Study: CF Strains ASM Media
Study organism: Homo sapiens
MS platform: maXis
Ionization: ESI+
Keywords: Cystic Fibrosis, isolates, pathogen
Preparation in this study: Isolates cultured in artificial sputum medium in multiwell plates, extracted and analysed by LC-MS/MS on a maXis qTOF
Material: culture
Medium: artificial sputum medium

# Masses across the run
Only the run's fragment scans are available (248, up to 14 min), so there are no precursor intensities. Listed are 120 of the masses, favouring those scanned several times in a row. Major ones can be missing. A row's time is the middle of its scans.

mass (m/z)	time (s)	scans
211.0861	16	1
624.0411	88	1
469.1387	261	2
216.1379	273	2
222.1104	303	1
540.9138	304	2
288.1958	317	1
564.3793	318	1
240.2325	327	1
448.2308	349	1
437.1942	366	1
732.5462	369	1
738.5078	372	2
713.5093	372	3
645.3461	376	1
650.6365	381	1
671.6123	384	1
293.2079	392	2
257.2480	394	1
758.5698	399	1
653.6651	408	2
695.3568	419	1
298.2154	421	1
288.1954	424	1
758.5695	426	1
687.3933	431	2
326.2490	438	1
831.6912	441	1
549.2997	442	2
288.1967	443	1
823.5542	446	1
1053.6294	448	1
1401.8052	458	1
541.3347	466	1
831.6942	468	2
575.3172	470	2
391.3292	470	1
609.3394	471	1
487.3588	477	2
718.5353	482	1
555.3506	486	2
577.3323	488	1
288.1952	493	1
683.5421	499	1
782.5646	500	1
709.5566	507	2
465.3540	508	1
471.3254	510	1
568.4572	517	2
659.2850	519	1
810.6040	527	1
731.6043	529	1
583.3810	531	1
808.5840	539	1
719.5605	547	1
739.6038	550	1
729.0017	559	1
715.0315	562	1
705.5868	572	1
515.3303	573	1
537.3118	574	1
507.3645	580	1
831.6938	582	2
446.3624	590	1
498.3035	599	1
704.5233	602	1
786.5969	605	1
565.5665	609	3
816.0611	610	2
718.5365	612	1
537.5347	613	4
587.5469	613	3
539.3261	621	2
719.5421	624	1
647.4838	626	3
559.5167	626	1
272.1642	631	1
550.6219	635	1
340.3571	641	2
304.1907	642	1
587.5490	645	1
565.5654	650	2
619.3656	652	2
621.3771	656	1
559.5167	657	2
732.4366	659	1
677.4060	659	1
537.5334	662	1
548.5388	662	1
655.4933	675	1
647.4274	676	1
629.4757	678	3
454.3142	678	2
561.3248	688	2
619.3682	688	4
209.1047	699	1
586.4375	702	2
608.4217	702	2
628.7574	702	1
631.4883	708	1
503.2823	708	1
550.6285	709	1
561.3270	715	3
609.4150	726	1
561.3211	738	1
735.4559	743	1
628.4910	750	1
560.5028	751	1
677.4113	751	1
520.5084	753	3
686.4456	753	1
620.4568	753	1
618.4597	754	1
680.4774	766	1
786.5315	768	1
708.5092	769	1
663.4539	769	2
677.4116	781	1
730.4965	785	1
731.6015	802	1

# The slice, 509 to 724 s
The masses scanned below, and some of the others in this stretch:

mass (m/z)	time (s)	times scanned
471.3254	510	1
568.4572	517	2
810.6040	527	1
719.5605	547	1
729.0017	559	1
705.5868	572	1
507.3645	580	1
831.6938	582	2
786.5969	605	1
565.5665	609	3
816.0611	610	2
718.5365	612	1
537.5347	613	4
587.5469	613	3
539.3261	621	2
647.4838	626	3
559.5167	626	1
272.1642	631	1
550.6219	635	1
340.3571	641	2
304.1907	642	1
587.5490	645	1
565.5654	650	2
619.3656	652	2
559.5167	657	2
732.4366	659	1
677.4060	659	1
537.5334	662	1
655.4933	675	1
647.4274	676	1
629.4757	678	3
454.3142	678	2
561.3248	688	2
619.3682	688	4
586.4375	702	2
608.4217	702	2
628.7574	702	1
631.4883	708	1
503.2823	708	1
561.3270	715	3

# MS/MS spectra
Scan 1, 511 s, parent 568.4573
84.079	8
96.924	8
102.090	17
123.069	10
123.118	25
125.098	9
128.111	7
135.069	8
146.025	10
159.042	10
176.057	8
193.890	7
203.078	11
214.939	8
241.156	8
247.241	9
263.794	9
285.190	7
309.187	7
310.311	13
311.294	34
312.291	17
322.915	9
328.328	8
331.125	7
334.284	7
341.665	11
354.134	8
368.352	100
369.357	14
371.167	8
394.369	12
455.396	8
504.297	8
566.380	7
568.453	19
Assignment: Best ion formula, uncertain: C33H62NO6+. Confidence 0.58.
Peaks:
102.090 = C5H12NO+
123.118 = C9H15+
176.057 = C6H10NO5+
247.241 = C18H31+
309.187 = C21H25O2+
310.311 = C20H40NO+
311.294 = C20H39O2+
312.291 = C19H38NO2+
368.352 = C23H46NO2+
394.369 = C25H48NO2+ (loss of C8H14O4)
568.453 = C33H62NO6+ (precursor)

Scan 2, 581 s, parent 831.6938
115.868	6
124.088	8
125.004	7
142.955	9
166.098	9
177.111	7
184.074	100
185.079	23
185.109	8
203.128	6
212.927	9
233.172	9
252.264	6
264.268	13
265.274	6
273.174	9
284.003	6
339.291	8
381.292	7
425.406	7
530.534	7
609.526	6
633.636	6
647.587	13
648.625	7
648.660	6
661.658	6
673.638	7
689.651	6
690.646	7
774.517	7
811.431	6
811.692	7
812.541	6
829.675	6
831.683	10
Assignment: Likely the lipid SM 42:1;O3 (C47H95N2O7P, [M+H]+). Confidence 0.75.
Peaks:
184.074 = C5H15NO4P+
203.128 = C10H19O4+
264.268 = C18H34N+
530.534 = C36H68NO+
633.636 = C46H81+

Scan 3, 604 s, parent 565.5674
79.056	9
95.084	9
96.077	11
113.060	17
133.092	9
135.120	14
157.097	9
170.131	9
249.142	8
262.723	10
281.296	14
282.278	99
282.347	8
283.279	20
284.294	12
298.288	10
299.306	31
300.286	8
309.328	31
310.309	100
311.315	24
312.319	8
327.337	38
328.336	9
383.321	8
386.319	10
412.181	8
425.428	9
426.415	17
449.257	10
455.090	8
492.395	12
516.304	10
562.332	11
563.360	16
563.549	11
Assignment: Best ion formula, uncertain: C36H73N2O2+. Confidence 0.72.
Chance of each structure for C36H72N2O2 [M+H]+:
N-[2-(hexadecanoylamino)ethyl]octadecanamide, CCCCCCCCCCCCCCCCCC(=O)NCCNC(=O)CCCCCCCCCCCCCCC (0.28)
N-[4-(hexadecanoylamino)butyl]hexadecanamide, CCCCCCCCCCCCCCCC(=O)NCCCCNC(=O)CCCCCCCCCCCCCCC (0.16)
other (0.56)
Peaks:
113.060 = C6H9O2+
157.097 = C7H13N2O2+
281.296 = C18H37N2+
282.278 = C18H36NO+
284.294 = C18H38NO+
299.306 = C18H39N2O+
309.328 = C20H41N2+
310.309 = C20H40NO+
327.337 = C20H43N2O+

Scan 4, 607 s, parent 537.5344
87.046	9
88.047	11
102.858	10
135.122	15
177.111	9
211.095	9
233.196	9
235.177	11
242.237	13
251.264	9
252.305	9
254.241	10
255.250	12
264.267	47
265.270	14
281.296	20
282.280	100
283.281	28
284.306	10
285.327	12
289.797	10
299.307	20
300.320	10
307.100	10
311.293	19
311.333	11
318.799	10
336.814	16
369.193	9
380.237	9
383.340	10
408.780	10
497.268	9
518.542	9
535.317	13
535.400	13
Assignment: Best ion formula, uncertain: C34H69N2O2+. This scan alone may not settle the call. Confidence 0.72.
Chance of each structure for C34H68N2O2 [M+H]+:
N-[2-(hexadecanoylamino)ethyl]hexadecanamide, CCCCCCCCCCCCCCCC(=O)NCCNC(=O)CCCCCCCCCCCCCCC (0.24)
other (0.76)
Peaks:
264.267 = C18H34N+
281.296 = C18H37N2+
282.280 = C18H36NO+
285.327 = C18H41N2+
299.307 = C18H39N2O+
311.293 = C20H39O2+
311.333 = C21H43O+

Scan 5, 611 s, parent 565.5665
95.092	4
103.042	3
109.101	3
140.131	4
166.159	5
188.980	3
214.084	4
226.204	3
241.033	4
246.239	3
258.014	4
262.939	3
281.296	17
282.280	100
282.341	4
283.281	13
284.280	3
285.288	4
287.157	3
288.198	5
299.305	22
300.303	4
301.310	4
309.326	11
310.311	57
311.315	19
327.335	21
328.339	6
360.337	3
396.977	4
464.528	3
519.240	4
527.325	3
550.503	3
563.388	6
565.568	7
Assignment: [M+H]+ of C36H72N2O2; probably N-[2-(hexadecanoylamino)ethyl]octadecanamide, CCCCCCCCCCCCCCCCCC(=O)NCCNC(=O)CCCCCCCCCCCCCCC or a near isomer. Confidence 0.71.
Peaks:
166.159 = C11H20N+
281.296 = C18H37N2+
282.280 = C18H36NO+
299.305 = C18H39N2O+
309.326 = C20H41N2+
310.311 = C20H40NO+
327.335 = C20H43N2O+
565.568 = C36H73N2O2+ (precursor)

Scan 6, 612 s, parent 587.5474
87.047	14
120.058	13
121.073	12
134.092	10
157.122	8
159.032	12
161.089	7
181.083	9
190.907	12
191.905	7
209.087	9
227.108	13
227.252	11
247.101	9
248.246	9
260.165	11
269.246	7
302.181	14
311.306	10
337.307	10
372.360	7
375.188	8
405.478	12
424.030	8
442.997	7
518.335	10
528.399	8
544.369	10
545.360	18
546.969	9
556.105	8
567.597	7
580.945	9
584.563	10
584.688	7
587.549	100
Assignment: Comes out with scan 5, and the two masses fit one molecule, C36H72N2O2, as [M+H]+ there and [M+Na]+ here. That would make the ion C36H72N2NaO2+.

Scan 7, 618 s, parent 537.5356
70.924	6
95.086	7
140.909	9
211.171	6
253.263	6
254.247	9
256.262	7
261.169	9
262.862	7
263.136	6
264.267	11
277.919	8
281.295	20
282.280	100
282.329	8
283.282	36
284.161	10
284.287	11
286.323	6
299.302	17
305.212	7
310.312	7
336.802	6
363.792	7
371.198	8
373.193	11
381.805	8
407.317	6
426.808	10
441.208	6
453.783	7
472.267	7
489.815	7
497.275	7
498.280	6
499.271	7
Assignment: Best ion formula, uncertain: C34H69N2O2+. Confidence 0.82.
Chance of each structure for C34H68N2O2 [M+H]+:
N-[2-(hexadecanoylamino)ethyl]hexadecanamide, CCCCCCCCCCCCCCCC(=O)NCCNC(=O)CCCCCCCCCCCCCCC (0.21)
2-hexyl-N-[2-(2-hexyldecanoylamino)ethyl]decanamide, CCCCCCCCC(CCCCCC)C(=O)NCCNC(=O)C(CCCCCC)CCCCCCCC (0.04)
other (0.75)
Peaks:
95.086 = C7H11+
211.171 = C13H23O2+
253.263 = C16H33N2+
254.247 = C16H32NO+
256.262 = C16H34NO+
264.267 = C18H34N+
281.295 = C18H37N2+
282.280 = C18H36NO+
310.312 = C20H40NO+

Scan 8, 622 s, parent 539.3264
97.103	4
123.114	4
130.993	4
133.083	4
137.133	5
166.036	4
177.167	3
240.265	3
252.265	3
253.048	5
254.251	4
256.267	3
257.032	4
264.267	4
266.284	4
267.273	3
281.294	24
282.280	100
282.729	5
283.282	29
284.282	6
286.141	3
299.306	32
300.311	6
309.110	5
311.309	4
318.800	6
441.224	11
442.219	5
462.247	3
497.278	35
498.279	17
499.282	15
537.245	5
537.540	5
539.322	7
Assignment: Best ion formula, uncertain: C31H49NaO4P+. This ion alone may not settle the call. Some main peaks are unassigned, so the spectrum may be mixed.

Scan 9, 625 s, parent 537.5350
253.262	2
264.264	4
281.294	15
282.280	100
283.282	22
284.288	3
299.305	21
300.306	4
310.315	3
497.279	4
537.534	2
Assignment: [M+H]+ of C34H68N2O2; a weak lead is N-[2-(hexadecanoylamino)ethyl]hexadecanamide, CCCCCCCCCCCCCCCC(=O)NCCNC(=O)CCCCCCCCCCCCCCC or something close to it. Confidence 0.66. Likely class: Fatty Acyls.
Peaks:
281.294 = C18H37N2+
282.280 = C18H36NO+
299.305 = C18H39N2O+
537.534 = C34H69N2O2+ (precursor)

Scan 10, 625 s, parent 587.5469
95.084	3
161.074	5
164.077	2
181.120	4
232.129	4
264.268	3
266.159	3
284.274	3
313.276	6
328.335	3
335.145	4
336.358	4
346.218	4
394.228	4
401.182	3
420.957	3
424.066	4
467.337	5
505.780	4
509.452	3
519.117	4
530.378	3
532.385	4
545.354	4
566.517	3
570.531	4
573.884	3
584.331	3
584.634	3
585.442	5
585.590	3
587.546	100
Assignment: This mass peaks at the same time as that of scan 5, and together they fit one molecule, C36H72N2O2, as [M+H]+ there and [M+Na]+ here. So this ion is probably C36H72N2NaO2+.

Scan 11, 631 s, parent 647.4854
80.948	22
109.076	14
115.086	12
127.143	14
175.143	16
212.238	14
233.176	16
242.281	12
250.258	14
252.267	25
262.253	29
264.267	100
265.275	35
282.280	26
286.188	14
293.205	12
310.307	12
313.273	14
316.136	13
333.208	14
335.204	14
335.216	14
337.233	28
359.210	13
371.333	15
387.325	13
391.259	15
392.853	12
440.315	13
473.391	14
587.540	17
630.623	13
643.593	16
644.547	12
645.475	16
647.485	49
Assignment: Fragments with one fitting formula: 115.086 C5H11N2O+, 109.076 C6H9N2+. Ranked ion formulas (unconfirmed): C34H67N2O9+, score 0.10. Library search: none.

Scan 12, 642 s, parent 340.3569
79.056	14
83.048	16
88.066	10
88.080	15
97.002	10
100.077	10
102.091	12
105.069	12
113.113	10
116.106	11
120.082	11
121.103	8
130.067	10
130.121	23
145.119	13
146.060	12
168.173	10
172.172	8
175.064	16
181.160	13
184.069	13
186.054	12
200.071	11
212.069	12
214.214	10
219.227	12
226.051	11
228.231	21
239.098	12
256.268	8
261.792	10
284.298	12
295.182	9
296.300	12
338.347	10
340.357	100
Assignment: Best ion formula, uncertain: C22H46NO+. This scan alone may not settle the call. Some main peaks are unassigned, so the spectrum may be mixed.

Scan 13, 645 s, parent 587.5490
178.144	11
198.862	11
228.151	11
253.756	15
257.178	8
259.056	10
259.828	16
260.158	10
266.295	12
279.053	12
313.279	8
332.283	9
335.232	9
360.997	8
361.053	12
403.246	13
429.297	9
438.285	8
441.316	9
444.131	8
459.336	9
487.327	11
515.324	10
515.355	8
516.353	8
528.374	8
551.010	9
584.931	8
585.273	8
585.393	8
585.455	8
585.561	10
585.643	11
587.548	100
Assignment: Best ion formula, uncertain: C36H72N2NaO2+. This ion alone may not settle the call.

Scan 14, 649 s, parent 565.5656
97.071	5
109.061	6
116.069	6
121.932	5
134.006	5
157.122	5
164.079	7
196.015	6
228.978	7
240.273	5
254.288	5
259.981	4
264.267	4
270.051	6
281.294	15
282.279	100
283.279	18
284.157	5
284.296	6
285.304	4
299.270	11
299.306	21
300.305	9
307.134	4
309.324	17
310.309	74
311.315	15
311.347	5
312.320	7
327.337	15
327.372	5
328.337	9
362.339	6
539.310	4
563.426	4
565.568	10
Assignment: Best ion formula, uncertain: C36H73N2O2+. Confidence 0.60.
Chance of each structure for C36H72N2O2 [M+H]+:
N-[2-(hexadecanoylamino)ethyl]octadecanamide, CCCCCCCCCCCCCCCCCC(=O)NCCNC(=O)CCCCCCCCCCCCCCC (0.20)
N-[4-(hexadecanoylamino)butyl]hexadecanamide, CCCCCCCCCCCCCCCC(=O)NCCCCNC(=O)CCCCCCCCCCCCCCC (0.07)
other (0.73)
Peaks:
157.122 = C9H17O2+
264.267 = C18H34N+
281.294 = C18H37N2+
282.279 = C18H36NO+
284.296 = C18H38NO+
299.270 = C17H35N2O2+
299.306 = C18H39N2O+
310.309 = C20H40NO+
327.337 = C20H43N2O+
327.372 = C21H47N2+
565.568 = C36H73N2O2+ (precursor)

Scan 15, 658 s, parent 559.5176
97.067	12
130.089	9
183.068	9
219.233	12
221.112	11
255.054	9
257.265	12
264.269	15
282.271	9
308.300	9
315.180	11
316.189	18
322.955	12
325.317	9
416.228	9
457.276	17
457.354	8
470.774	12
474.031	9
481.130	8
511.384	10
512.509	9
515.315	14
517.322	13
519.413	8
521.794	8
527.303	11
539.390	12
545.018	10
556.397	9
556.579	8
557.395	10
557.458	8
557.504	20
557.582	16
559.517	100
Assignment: The ion is C34H68N2NaO2+. This ion alone may not settle the call.

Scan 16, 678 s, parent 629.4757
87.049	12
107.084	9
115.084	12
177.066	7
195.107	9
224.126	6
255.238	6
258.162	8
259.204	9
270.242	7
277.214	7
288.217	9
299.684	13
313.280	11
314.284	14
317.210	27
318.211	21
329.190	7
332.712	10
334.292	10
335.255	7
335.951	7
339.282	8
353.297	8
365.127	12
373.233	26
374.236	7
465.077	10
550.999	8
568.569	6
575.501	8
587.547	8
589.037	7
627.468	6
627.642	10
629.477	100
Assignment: Best ion formula, uncertain: C37H66NaO6+. This scan alone may not settle the call.

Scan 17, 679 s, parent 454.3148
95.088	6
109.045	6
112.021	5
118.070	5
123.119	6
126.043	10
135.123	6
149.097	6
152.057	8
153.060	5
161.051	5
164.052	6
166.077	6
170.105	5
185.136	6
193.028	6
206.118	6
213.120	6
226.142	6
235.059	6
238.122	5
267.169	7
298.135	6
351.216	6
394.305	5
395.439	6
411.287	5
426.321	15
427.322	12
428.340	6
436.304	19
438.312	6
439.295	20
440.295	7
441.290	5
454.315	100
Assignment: Mass differences fit H2O to 436.304, CO to 426.321. Fragments with one fitting formula: 149.097 C10H13O+. No confident formula. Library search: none.

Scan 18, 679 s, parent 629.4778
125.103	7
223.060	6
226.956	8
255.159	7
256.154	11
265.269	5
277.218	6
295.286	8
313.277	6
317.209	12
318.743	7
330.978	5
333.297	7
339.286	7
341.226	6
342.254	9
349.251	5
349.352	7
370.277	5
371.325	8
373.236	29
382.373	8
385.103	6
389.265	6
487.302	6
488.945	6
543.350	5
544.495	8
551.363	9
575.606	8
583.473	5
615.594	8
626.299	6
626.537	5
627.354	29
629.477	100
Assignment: Best ion formula, uncertain: C39H65O6+.

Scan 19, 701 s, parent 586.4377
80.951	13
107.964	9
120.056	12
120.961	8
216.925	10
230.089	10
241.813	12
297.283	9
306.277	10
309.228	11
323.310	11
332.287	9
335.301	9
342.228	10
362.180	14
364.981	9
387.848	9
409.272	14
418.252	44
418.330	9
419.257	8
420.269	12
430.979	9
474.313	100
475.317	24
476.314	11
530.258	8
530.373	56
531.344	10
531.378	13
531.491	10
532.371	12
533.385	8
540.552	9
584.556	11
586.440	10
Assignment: Best ion formula, uncertain: C38H56N3O2+. This scan alone may not settle the call. Confidence 0.76.
Peaks:
120.056 = C6H6N3+
306.277 = C20H36NO+
418.252 = C26H32N3O2+ (loss of C12H24)
474.313 = C30H40N3O2+ (loss of C8H16)
530.373 = C34H48N3O2+ (loss of C4H8)
533.385 = C38H49N2+ (loss of 2 H2O + NH3)
586.440 = C38H56N3O2+ (precursor)

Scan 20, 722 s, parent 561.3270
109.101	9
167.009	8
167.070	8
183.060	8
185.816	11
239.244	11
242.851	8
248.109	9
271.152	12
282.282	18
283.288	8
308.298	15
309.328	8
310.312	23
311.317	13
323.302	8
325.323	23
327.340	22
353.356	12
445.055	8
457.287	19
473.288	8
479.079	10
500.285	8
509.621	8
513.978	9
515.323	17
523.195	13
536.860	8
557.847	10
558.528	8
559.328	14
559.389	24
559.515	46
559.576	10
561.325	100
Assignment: Mass differences fit CH2O2 to 515.323. Fragments with one fitting formula: 109.101 C8H13+. No confident formula. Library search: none.

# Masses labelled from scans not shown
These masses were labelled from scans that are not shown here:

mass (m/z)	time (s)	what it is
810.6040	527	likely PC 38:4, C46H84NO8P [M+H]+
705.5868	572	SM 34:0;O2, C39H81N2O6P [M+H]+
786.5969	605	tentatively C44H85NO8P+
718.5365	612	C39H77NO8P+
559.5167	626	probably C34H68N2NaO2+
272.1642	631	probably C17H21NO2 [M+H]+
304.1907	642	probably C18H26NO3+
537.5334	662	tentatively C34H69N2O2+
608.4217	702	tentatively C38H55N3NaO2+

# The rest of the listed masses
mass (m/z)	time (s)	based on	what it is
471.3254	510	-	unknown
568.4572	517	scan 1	tentatively C33H62NO6+
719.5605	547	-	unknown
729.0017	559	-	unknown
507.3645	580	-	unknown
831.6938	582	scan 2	likely SM 42:1;O3, C47H95N2O7P [M+H]+
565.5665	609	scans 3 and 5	likely N-[2-(hexadecanoylamino)ethyl]octadecanamide or an isomer, C36H72N2O2 [M+H]+, usually a lab contaminant
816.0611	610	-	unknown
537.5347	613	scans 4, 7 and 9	tentatively N-[2-(hexadecanoylamino)ethyl]hexadecanamide or an isomer, C34H68N2O2 [M+H]+, usually a lab contaminant
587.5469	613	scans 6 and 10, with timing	probably [M+Na]+ of the molecule that gives 565.5665 (likely N-[2-(hexadecanoylamino)ethyl]octadecanamide or an isomer), usually a lab contaminant
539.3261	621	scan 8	tentatively C31H49NaO4P+ (the spectrum may be mixed)
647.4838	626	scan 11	unknown
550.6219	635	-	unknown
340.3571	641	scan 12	tentatively C22H46NO+ (the spectrum may be mixed)
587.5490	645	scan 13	tentatively C36H72N2NaO2+
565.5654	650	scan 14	tentatively C36H73N2O2+
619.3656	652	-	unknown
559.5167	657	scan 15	probably C34H68N2NaO2+
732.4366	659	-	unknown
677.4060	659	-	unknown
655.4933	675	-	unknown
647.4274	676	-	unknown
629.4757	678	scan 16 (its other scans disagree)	tentatively C37H66NaO6+
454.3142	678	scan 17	unknown
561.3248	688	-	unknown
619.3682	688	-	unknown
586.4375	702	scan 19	tentatively C38H56N3O2+
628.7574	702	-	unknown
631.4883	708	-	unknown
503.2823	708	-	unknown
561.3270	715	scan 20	unknown

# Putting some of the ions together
- At 609 s, 2 masses probably come from one molecule, likely N-[2-(hexadecanoylamino)ethyl]octadecanamide or an isomer (C36H72N2O2), usually a lab contaminant: 565.5665 [M+H]+ and 587.5469 [M+Na]+.